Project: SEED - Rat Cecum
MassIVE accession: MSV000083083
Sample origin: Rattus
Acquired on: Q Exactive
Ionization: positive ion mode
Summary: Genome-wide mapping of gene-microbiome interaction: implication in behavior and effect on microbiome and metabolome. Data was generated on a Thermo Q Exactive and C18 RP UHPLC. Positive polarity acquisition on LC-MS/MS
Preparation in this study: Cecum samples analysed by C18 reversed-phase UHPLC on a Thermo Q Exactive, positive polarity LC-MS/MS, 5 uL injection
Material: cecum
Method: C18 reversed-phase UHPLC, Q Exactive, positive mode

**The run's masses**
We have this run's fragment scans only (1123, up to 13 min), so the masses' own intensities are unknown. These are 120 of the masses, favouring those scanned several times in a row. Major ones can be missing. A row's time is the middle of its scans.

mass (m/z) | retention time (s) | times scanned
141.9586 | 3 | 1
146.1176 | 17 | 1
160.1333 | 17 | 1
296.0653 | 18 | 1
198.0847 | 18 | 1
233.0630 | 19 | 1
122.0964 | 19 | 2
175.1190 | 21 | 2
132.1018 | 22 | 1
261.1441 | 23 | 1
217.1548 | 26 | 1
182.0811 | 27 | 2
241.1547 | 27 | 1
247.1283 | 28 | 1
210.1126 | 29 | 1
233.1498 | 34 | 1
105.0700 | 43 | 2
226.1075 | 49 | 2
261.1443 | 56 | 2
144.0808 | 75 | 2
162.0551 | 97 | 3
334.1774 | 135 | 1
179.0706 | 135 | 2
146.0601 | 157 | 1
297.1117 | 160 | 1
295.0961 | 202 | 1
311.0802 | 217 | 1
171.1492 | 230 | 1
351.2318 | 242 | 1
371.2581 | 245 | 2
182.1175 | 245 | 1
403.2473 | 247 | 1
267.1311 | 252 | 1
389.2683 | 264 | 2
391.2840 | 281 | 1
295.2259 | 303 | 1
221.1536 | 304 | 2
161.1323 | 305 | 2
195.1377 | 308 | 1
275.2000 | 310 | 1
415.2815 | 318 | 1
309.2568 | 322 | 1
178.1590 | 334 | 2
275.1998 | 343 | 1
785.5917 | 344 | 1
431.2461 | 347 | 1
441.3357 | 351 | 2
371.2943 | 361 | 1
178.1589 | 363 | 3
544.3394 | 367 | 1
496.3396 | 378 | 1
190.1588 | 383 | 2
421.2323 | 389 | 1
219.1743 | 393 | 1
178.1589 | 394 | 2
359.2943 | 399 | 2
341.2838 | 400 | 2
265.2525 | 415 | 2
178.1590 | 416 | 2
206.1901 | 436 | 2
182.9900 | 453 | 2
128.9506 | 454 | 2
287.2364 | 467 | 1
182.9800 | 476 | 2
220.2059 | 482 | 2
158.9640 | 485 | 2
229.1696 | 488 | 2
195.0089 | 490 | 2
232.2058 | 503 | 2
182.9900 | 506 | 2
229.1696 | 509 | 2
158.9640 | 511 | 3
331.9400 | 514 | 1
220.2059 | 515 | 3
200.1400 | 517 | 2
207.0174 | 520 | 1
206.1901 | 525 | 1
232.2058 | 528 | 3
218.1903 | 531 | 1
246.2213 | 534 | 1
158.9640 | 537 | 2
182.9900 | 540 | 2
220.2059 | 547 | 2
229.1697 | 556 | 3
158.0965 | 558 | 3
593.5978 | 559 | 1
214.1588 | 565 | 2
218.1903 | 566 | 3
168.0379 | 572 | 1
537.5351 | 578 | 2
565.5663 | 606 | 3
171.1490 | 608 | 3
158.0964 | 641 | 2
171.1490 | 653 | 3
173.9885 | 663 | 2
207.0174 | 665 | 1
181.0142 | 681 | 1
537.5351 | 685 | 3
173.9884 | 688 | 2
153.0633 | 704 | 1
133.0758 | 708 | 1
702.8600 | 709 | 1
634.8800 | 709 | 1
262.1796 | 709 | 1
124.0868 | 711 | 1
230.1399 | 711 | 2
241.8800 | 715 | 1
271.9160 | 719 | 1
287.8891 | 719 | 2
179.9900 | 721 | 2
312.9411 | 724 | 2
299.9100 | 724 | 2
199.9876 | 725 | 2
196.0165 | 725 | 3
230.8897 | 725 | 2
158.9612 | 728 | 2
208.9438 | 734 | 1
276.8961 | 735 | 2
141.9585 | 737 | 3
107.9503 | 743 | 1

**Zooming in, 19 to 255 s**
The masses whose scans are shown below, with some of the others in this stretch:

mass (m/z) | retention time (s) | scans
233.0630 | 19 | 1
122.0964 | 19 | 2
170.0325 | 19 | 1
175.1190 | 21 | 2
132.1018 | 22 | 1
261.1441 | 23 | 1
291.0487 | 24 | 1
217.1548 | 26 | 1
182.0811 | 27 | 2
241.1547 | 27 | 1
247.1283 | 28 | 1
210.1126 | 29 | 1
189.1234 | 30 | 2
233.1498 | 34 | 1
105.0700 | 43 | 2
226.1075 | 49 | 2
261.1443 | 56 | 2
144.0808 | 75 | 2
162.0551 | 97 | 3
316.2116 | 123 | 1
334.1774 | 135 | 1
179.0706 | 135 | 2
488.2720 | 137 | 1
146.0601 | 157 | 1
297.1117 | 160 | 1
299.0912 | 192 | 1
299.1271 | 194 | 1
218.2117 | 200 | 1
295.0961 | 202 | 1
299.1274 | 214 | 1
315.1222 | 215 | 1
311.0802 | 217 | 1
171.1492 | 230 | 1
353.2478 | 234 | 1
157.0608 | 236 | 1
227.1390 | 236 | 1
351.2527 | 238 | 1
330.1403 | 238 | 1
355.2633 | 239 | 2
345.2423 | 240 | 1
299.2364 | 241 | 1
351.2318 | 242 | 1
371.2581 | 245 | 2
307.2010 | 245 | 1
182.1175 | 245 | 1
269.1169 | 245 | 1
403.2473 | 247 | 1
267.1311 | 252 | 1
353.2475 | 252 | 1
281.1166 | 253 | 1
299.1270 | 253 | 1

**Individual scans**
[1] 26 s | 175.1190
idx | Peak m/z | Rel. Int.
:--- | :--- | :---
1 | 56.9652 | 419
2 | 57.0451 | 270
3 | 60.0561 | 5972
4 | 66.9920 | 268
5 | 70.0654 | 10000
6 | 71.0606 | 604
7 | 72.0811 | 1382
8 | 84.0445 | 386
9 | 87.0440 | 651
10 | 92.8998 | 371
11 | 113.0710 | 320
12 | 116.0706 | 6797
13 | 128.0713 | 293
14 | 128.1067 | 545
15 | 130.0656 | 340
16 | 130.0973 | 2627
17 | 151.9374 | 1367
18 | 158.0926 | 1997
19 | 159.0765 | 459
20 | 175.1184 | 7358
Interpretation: Arginine, C6H14N4O2, [M+H]+, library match (level 2). SMILES N=C(N)NCCCC(N)C(=O)O. Class: Organic acids and derivatives / Carboxylic acids and derivatives.
Peak formulas, by exact mass:
- 175.1184: C6H15N4O2+ (precursor)
- 158.0926: C6H12N3O2+ loss of NH3
- 130.0973: C5H12N3O+ loss of CH3NO
- 116.0706: C5H10NO2+ (*CCCC(N)C(=O)O)
- 70.0654: C4H8N+

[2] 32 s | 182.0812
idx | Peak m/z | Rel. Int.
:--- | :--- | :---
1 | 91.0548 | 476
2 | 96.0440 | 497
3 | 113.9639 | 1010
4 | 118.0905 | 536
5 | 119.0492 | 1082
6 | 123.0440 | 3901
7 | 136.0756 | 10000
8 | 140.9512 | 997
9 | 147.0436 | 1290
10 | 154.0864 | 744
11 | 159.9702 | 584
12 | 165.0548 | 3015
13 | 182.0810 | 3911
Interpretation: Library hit: Tyrosine; C9H11NO3; [M+H]+; NC(Cc1ccc(O)cc1)C(=O)O. Compound class: Organic acids and derivatives / Carboxylic acids and derivatives.
Peak formulas, by exact mass:
- 182.0810: C9H12NO3+ (precursor)
- 165.0548: C9H9O3+ loss of NH3
- 147.0436: C9H7O2+ loss of H2O + NH3
- 136.0756: C8H10NO+ loss of CH2O2
- 123.0440: C7H7O2+ loss of C2H5NO
- 119.0492: C8H7O+ loss of CH5NO2
- 91.0548: C7H7+ loss of C2H5NO3

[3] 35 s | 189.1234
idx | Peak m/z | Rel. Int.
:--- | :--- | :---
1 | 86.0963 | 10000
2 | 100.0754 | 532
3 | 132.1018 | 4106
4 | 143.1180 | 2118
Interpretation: Ion C8H17N2O3+, likely [M+H]+ of C8H16N2O3; structure open. Likely class: Carboxylic acids and derivatives.
Chance of each structure for C8H16N2O3 [M+H]+:
- 0.16 Gly-Ile, CCC(C)C(NC(=O)CN)C(=O)O
- 0.12 Gly-Leu, CC(C)CC(NC(=O)CN)C(=O)O
- 0.72 other
Peak formulas, by exact mass:
- 143.1180: C7H15N2O+ loss of CH2O2
- 132.1018: C6H14NO2+ loss of C2H3NO
- 100.0754: C5H10NO+ loss of C3H7NO2
- 86.0963: C5H12N+

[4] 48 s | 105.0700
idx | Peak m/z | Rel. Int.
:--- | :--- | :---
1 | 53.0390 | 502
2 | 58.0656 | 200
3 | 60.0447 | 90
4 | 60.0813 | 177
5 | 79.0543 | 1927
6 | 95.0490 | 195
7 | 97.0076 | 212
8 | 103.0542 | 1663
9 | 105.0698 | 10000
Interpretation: The ion is C8H9+.
Peak formulas, by exact mass:
- 105.0698: C8H9+ (precursor)
- 79.0543: C6H7+ loss of C2H2
- 53.0390: C4H5+ loss of C4H4

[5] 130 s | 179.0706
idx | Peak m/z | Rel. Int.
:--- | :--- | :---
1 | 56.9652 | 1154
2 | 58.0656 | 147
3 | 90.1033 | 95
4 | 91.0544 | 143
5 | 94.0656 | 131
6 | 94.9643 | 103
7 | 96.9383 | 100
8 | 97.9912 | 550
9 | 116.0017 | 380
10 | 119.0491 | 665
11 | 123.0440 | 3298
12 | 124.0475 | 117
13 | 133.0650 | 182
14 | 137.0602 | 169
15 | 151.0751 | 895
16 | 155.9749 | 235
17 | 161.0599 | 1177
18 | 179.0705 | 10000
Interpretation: Ion C10H11O3+, likely [M+H]+ of C10H10O3; structure open.
Chance of each structure for C10H10O3 [M+H]+:
- 0.17 5,6-dihydroxy-2-methyl-2,3-dihydroinden-1-one, CC1Cc2cc(O)c(O)cc2C1=O
- 0.04 3-(3,4-dihydroxyphenyl)-2-methylprop-2-enal, CC(C=O)=Cc1ccc(O)c(O)c1
- 0.03 6,7-dihydroxy-3,4-dihydro-2H-naphthalen-1-one, O=C1CCCc2cc(O)c(O)cc21
- 0.76 other
Peak formulas, by exact mass:
- 179.0705: C10H11O3+ (precursor)
- 161.0599: C10H9O2+ loss of H2O
- 151.0751: C9H11O2+ loss of CO
- 137.0602: C8H9O2+ loss of C2H2O
- 133.0650: C9H9O+ loss of CH2O2
- 123.0440: C7H7O2+ loss of C3H4O
- 119.0491: C8H7O+ loss of C2H4O2
- 91.0544: C7H7+ loss of C3H4O3

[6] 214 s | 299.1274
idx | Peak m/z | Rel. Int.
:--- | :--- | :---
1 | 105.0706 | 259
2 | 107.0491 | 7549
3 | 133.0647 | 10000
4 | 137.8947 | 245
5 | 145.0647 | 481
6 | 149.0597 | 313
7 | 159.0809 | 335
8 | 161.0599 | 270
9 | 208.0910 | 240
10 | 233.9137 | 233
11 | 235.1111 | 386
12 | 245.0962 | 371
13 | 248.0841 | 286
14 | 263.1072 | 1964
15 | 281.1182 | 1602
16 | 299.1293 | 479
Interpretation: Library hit: Enterolactone; C18H18O4; [M+H]+; O=C1OCC(Cc2cccc(O)c2)C1Cc1cccc(O)c1.
Peak formulas, by exact mass:
- 299.1293: C18H19O4+ (precursor)
- 281.1182: C18H17O3+ loss of H2O
- 263.1072: C18H15O2+ loss of 2 H2O
- 245.0962: C18H13O+ loss of 3 H2O
- 235.1111: C17H15O+ loss of CH2O2 + H2O
- 161.0599: C10H9O2+
- 159.0809: C11H11O+
- 149.0597: C9H9O2+
- 145.0647: C10H9O+
- 133.0647: C9H9O+
- 107.0491: C7H7O+ (*Cc1cccc(O)c1)
- 105.0706: C8H9+

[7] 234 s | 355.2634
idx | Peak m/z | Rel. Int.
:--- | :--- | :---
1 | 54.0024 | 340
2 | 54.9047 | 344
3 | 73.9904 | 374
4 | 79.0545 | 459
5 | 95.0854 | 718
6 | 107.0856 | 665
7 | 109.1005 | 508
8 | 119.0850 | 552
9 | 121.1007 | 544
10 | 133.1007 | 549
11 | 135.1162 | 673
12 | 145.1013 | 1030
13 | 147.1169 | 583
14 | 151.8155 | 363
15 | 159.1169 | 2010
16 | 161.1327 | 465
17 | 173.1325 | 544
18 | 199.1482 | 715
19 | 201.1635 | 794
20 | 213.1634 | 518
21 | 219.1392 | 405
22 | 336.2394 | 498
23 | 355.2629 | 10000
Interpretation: The ion is C24H35O2+.
Peak formulas, by exact mass:
- 355.2629: C24H35O2+ (precursor)
- 213.1634: C16H21+
- 201.1635: C15H21+
- 199.1482: C15H19+
- 173.1325: C13H17+
- 161.1327: C12H17+
- 159.1169: C12H15+
- 147.1169: C11H15+
- 145.1013: C11H13+
- 135.1162: C10H15+
- 133.1007: C10H13+
- 121.1007: C9H13+
- 119.0850: C9H11+
- 109.1005: C8H13+
- 107.0856: C8H11+
- 95.0854: C7H11+
- 79.0545: C6H7+

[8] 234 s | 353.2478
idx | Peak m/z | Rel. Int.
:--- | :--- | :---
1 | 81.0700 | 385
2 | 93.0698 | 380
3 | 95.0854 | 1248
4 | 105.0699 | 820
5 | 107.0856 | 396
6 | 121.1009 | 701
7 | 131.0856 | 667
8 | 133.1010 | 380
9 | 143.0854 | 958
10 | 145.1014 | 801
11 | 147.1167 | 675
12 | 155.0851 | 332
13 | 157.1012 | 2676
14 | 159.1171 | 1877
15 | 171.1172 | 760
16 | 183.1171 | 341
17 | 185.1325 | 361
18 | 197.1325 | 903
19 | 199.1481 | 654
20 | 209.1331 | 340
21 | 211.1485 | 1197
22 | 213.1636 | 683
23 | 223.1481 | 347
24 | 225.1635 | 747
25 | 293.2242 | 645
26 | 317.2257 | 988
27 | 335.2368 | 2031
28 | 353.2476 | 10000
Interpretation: The ion is C24H33O2+.
Peak formulas, by exact mass:
- 353.2476: C24H33O2+ (precursor)
- 335.2368: C24H31O+ loss of H2O
- 317.2257: C24H29+ loss of 2 H2O
- 225.1635: C17H21+
- 223.1481: C17H19+
- 213.1636: C16H21+
- 211.1485: C16H19+
- 209.1331: C16H17+
- 199.1481: C15H19+
- 197.1325: C15H17+
- 185.1325: C14H17+
- 183.1171: C14H15+
- 171.1172: C13H15+
- 159.1171: C12H15+
- 157.1012: C12H13+
- 155.0851: C12H11+
- 147.1167: C11H15+
- 145.1014: C11H13+
- 143.0854: C11H11+
- 133.1010: C10H13+
- 131.0856: C10H11+
- 121.1009: C9H13+
- 107.0856: C8H11+
- 105.0699: C8H9+
- 95.0854: C7H11+
- 93.0698: C7H9+
- 81.0700: C6H9+

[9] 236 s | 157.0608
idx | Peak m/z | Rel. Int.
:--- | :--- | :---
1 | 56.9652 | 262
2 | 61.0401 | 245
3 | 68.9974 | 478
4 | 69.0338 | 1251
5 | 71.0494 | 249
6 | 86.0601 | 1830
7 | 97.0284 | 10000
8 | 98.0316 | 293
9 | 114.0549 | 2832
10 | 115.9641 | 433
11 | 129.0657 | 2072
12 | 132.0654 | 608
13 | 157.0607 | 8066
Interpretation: The ion is C6H9N2O3+. Likely class: Diazines. Possibly formed in the source.
Peak formulas, by exact mass:
- 157.0607: C6H9N2O3+ (precursor)
- 129.0657: C5H9N2O2+ loss of CO
- 114.0549: C5H8NO2+ loss of HNCO
- 97.0284: C5H5O2+ loss of CH4N2O
- 86.0601: C4H8NO+ loss of C2HNO2
- 69.0338: C4H5O+ loss of C2H4N2O2
- 68.9974: C3HO2+ loss of C3H8N2O

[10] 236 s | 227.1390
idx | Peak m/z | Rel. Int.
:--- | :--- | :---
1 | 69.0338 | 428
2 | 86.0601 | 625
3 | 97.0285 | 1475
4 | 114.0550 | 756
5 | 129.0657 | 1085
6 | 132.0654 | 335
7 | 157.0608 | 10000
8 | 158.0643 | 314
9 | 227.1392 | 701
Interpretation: Ion C11H19N2O3+, likely [M+H]+ of C11H18N2O3; structure open.
Peak formulas, by exact mass:
- 227.1392: C11H19N2O3+ (precursor)
- 157.0608: C6H9N2O3+ loss of C5H10
- 129.0657: C5H9N2O2+ loss of C6H10O
- 114.0550: C5H8NO2+
- 97.0285: C5H5O2+
- 86.0601: C4H8NO+
- 69.0338: C4H5O+

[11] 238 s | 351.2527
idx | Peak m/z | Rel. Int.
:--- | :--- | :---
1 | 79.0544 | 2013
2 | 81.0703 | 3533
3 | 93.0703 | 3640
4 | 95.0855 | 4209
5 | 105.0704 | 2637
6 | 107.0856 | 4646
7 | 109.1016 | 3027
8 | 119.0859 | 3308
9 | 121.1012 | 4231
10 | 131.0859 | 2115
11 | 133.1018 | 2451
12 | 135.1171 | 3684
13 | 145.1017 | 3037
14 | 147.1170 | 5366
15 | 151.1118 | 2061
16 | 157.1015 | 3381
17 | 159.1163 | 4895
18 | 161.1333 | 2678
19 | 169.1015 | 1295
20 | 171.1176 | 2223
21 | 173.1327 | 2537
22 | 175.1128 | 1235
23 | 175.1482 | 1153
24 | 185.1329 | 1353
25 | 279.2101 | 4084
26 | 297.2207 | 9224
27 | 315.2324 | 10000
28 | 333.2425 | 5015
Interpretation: Ion C21H35O4+, likely [M+H]+ of C21H34O4; structure open.
Chance of each structure for C21H34O4 [M+H]+:
- 0.30 3alpha,20alpha,21-Trihydroxy-5beta-pregnane-11-one, CC12CC(=O)C3C(CCC4CC(O)CCC43C)C1CCC2C(O)CO
- 0.07 Pregnanetriolone, CC(O)C1(O)CCC2C3CCC4CC(O)CCC4(C)C3C(=O)CC21C
- 0.63 other
Peak formulas, by exact mass:
- 333.2425: C21H33O3+ loss of H2O
- 315.2324: C21H31O2+ loss of 2 H2O
- 297.2207: C21H29O+ loss of 3 H2O
- 279.2101: C21H27+
- 185.1329: C14H17+
- 175.1482: C13H19+
- 173.1327: C13H17+
- 171.1176: C13H15+
- 169.1015: C13H13+
- 161.1333: C12H17+
- 159.1163: C12H15+
- 157.1015: C12H13+
- 151.1118: C10H15O+
- 147.1170: C11H15+
- 145.1017: C11H13+
- 135.1171: C10H15+
- 133.1018: C10H13+
- 131.0859: C10H11+
- 121.1012: C9H13+
- 119.0859: C9H11+
- 109.1016: C8H13+
- 107.0856: C8H11+
- 105.0704: C8H9+
- 95.0855: C7H11+
- 93.0703: C7H9+
- 81.0703: C6H9+
- 79.0544: C6H7+

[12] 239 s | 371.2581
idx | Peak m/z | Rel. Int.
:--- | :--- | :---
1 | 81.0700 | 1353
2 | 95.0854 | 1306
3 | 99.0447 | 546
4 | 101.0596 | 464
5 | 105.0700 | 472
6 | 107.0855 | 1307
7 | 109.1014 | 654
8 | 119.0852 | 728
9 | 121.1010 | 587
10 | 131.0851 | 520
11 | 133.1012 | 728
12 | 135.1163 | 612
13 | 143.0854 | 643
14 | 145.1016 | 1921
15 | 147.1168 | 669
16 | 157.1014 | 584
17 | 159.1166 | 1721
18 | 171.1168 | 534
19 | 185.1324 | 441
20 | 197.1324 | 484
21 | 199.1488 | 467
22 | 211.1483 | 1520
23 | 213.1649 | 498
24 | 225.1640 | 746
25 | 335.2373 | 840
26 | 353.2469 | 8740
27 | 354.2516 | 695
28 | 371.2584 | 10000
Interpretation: The ion is C24H35O3+. Likely class: Steroids and steroid derivatives.
Peak formulas, by exact mass:
- 371.2584: C24H35O3+ (precursor)
- 353.2469: C24H33O2+ loss of H2O
- 335.2373: C24H31O+ loss of 2 H2O
- 225.1640: C17H21+
- 211.1483: C16H19+
- 199.1488: C15H19+
- 197.1324: C15H17+
- 185.1324: C14H17+
- 171.1168: C13H15+
- 159.1166: C12H15+
- 157.1014: C12H13+
- 147.1168: C11H15+
- 145.1016: C11H13+
- 143.0854: C11H11+
- 135.1163: C10H15+
- 133.1012: C10H13+
- 131.0851: C10H11+
- 121.1010: C9H13+
- 119.0852: C9H11+
- 109.1014: C8H13+
- 107.0855: C8H11+
- 105.0700: C8H9+
- 101.0596: C5H9O2+
- 99.0447: C5H7O2+
- 95.0854: C7H11+
- 81.0700: C6H9+

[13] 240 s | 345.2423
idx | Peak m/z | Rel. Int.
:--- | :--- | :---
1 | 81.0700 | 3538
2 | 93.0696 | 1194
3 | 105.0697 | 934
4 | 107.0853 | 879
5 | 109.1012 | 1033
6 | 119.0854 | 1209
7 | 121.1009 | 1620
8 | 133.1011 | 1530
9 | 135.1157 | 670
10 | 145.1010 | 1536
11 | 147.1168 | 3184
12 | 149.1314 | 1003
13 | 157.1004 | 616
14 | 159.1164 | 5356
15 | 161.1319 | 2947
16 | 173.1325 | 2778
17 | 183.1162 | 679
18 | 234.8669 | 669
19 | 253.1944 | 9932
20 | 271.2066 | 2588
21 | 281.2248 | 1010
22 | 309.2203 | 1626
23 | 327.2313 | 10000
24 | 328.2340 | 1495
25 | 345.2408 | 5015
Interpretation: The ion is C22H33O3+.
Chance of each structure:
- 0.17 Dinorhyocholic acid, CC(C(=O)O)C1CCC2C3C(O)C(O)C4CC(O)CCC4(C)C3CCC12C as [M+H-2H2O]+
- 0.09 CC1C(=O)OC2CC3C4CCC5CC6OC6CC5(C)C4CCC3(C)C21 as [M+H]+
- 0.07 CC1C(=O)OC2CC3C4CCC5CC(O)C(O)CC5(C)C4CCC3(C)C21 as [M+H-H2O]+
- 0.04 CC(C(=O)O)C1CCC2C3CC(=O)C45CC4CCC5(C)C3CCC12C as [M+H]+
- 0.04 CC1C(=O)OC2CC3C4CCC5CC(=O)CCC5(C)C4CCC3(C)C21 as [M+H]+
- 0.59 other
Peak formulas, by exact mass:
- 345.2408: C22H33O3+ (precursor)
- 327.2313: C22H31O2+ loss of H2O
- 309.2203: C22H29O+ loss of 2 H2O
- 271.2066: C19H27O+ loss of C3H6O2
- 253.1944: C19H25+ loss of C3H8O3
- 183.1162: C14H15+
- 173.1325: C13H17+
- 161.1319: C12H17+
- 159.1164: C12H15+
- 157.1004: C12H13+
- 147.1168: C11H15+
- 145.1010: C11H13+
- 133.1011: C10H13+
- 121.1009: C9H13+
- 119.0854: C9H11+
- 109.1012: C8H13+
- 107.0853: C8H11+
- 105.0697: C8H9+
- 93.0696: C7H9+
- 81.0700: C6H9+

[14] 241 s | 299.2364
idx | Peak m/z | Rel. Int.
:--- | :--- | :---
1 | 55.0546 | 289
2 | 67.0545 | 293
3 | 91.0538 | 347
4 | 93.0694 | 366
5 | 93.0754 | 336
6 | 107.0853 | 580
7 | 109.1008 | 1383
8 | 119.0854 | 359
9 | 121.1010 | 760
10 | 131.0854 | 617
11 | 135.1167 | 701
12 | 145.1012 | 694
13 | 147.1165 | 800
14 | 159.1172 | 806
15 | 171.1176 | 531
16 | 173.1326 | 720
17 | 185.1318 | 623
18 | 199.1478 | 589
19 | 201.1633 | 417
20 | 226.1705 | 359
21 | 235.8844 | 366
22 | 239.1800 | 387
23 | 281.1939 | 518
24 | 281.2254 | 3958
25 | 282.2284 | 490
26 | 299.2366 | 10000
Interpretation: The ion is C21H31O+. Likely class: Steroids and steroid derivatives.
Chance of each structure:
- 0.04 CC=CC12CCC(O)CC1=CCC1C2CCC2(C)C(O)CCC12 as [M+H-H2O]+
- 0.04 C=C=C1CCC2C3CC=C4CC(O)CCC4(C)C3CCC12C as [M+H]+
- 0.03 C=C=C1CCC2C3CC=C4CC(O)CCC4(C)C3CC(C)C12 as [M+H]+
- 0.89 other
Peak formulas, by exact mass:
- 299.2366: C21H31O+ (precursor)
- 281.2254: C21H29+ loss of H2O
- 239.1800: C18H23+ loss of C3H8O
- 201.1633: C15H21+ loss of C6H10O
- 199.1478: C15H19+
- 185.1318: C14H17+
- 173.1326: C13H17+
- 171.1176: C13H15+
- 159.1172: C12H15+
- 147.1165: C11H15+
- 145.1012: C11H13+
- 135.1167: C10H15+
- 131.0854: C10H11+
- 121.1010: C9H13+
- 119.0854: C9H11+
- 109.1008: C8H13+
- 107.0853: C8H11+
- 93.0694: C7H9+
- 91.0538: C7H7+
- 67.0545: C5H7+
- 55.0546: C4H7+

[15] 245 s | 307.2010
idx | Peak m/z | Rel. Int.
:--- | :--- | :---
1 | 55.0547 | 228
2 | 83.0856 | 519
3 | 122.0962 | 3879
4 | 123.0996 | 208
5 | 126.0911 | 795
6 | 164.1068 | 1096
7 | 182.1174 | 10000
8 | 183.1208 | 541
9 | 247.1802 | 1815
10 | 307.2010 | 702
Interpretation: Tentative composition C17H27N2O3+.
Peak formulas, by exact mass:
- 307.2010: C17H27N2O3+ (precursor)
- 247.1802: C15H23N2O+ loss of C2H4O2
- 182.1174: C10H16NO2+
- 164.1068: C10H14NO+
- 126.0911: C7H12NO+
- 122.0962: C8H12N+
- 83.0856: C6H11+

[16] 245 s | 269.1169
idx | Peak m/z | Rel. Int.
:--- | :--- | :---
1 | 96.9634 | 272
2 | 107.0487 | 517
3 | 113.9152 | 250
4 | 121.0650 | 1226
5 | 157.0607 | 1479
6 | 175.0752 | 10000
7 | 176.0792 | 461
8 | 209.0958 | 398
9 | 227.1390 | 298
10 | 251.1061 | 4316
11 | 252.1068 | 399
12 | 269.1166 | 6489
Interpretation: The ion is C17H17O3+.
Peak formulas, by exact mass:
- 269.1166: C17H17O3+ (precursor)
- 251.1061: C17H15O2+ loss of H2O
- 175.0752: C11H11O2+ loss of C6H6O
- 121.0650: C8H9O+
- 107.0487: C7H7O+

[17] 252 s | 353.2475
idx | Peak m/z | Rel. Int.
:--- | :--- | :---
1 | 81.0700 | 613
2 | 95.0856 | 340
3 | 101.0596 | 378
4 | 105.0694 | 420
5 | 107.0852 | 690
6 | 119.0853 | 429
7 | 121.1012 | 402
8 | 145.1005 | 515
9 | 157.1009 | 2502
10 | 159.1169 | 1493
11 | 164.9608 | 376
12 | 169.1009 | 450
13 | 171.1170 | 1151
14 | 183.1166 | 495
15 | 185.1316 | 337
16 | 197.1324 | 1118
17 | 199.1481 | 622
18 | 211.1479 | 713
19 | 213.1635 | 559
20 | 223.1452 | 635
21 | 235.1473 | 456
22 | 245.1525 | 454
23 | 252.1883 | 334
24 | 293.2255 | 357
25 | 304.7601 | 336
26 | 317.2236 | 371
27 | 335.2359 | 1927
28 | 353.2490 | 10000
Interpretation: The ion is C24H33O2+. Likely class: Steroids and steroid derivatives.
Peak formulas, by exact mass:
- 353.2490: C24H33O2+ (precursor)
- 335.2359: C24H31O+ loss of H2O
- 293.2255: C22H29+ loss of C2H4O2
- 245.1525: C16H21O2+
- 235.1473: C18H19+
- 213.1635: C16H21+
- 211.1479: C16H19+
- 199.1481: C15H19+
- 197.1324: C15H17+
- 185.1316: C14H17+
- 183.1166: C14H15+
- 171.1170: C13H15+
- 169.1009: C13H13+
- 159.1169: C12H15+
- 157.1009: C12H13+
- 145.1005: C11H13+
- 121.1012: C9H13+
- 119.0853: C9H11+
- 107.0852: C8H11+
- 105.0694: C8H9+
- 101.0596: C5H9O2+
- 95.0856: C7H11+
- 81.0700: C6H9+

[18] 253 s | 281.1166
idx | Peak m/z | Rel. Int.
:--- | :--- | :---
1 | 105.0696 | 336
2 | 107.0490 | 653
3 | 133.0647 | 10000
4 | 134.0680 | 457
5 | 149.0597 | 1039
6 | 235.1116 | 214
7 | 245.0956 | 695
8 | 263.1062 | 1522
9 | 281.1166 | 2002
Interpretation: The ion is C18H17O3+. Likely class: Furanoid lignans.
Peak formulas, by exact mass:
- 281.1166: C18H17O3+ (precursor)
- 263.1062: C18H15O2+ loss of H2O
- 245.0956: C18H13O+ loss of 2 H2O
- 149.0597: C9H9O2+
- 133.0647: C9H9O+
- 107.0490: C7H7O+

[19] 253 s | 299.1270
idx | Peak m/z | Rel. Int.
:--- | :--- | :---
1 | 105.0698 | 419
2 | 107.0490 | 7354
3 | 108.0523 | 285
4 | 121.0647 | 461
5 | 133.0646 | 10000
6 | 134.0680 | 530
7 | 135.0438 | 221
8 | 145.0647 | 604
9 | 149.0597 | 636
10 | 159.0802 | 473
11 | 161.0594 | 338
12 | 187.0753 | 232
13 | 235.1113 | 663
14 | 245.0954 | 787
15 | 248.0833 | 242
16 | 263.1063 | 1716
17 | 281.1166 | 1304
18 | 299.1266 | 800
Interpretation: Enterolactone, C18H18O4, [M+H]+, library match (level 2). SMILES c1cc(O)cc(CC2C(=O)OCC2Cc2cccc(O)c2)c1.
Peak formulas, by exact mass:
- 299.1266: C18H19O4+ (precursor)
- 281.1166: C18H17O3+ loss of H2O
- 263.1063: C18H15O2+ loss of 2 H2O
- 245.0954: C18H13O+ loss of 3 H2O
- 235.1113: C17H15O+ loss of CH2O2 + H2O
- 187.0753: C12H11O2+
- 161.0594: C10H9O2+
- 159.0802: C11H11O+
- 149.0597: C9H9O2+
- 145.0647: C10H9O+
- 135.0438: C8H7O2+
- 133.0646: C9H9O+
- 121.0647: C8H9O+
- 107.0490: C7H7O+ (*Cc1cccc(O)c1)
- 105.0698: C8H9+

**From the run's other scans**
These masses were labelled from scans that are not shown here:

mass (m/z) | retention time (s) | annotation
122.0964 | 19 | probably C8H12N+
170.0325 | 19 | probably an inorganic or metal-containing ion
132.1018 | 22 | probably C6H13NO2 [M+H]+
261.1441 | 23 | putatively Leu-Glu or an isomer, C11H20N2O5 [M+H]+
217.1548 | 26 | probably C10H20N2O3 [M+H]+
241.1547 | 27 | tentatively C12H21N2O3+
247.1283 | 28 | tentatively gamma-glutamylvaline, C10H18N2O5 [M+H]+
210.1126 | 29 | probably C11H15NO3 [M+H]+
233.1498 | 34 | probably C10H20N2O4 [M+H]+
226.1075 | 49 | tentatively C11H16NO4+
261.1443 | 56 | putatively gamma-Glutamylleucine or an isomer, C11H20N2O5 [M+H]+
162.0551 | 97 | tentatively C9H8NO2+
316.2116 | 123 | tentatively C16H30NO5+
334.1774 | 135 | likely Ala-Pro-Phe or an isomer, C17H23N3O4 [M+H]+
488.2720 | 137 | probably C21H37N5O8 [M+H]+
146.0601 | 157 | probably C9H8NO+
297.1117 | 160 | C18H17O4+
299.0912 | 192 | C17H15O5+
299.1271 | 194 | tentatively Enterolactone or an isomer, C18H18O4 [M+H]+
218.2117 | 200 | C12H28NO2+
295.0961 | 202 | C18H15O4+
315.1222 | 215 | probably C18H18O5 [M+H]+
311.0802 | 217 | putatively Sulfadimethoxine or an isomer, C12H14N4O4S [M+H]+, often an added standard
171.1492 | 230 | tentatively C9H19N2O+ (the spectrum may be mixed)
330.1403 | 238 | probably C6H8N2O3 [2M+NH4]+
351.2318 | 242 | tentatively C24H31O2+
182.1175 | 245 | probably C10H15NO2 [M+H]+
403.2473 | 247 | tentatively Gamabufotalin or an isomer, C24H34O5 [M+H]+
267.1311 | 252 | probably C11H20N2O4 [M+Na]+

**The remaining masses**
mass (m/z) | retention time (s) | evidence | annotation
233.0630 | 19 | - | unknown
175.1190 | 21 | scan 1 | putatively Arginine, C6H14N4O2 [M+H]+
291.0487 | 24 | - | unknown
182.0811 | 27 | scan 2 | putatively Tyrosine, C9H11NO3 [M+H]+
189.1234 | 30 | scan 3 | probably C8H16N2O3 [M+H]+
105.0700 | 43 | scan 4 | C8H9+
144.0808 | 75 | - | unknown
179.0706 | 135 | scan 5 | probably C10H10O3 [M+H]+
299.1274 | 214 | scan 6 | putatively Enterolactone, C18H18O4 [M+H]+
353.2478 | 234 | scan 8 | C24H33O2+
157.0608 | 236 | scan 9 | C6H9N2O3+
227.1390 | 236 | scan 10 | probably C11H18N2O3 [M+H]+
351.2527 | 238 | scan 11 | probably C21H34O4 [M+H]+
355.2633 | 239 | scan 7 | C24H35O2+
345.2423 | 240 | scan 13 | C22H33O3+
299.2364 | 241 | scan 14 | C21H31O+
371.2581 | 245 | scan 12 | C24H35O3+
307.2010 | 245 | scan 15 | tentatively C17H27N2O3+
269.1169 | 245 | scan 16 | C17H17O3+
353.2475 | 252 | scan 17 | C24H33O2+
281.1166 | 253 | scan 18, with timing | probably [M+H-H2O]+ of the molecule that gives 299.1270 (putatively Enterolactone)
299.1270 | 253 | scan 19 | putatively Enterolactone, C18H18O4 [M+H]+

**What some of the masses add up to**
- At 253 s, 2 masses probably come from one molecule, putatively Enterolactone (C18H18O4): 299.1270 [M+H]+ and 281.1166 [M+H-H2O]+.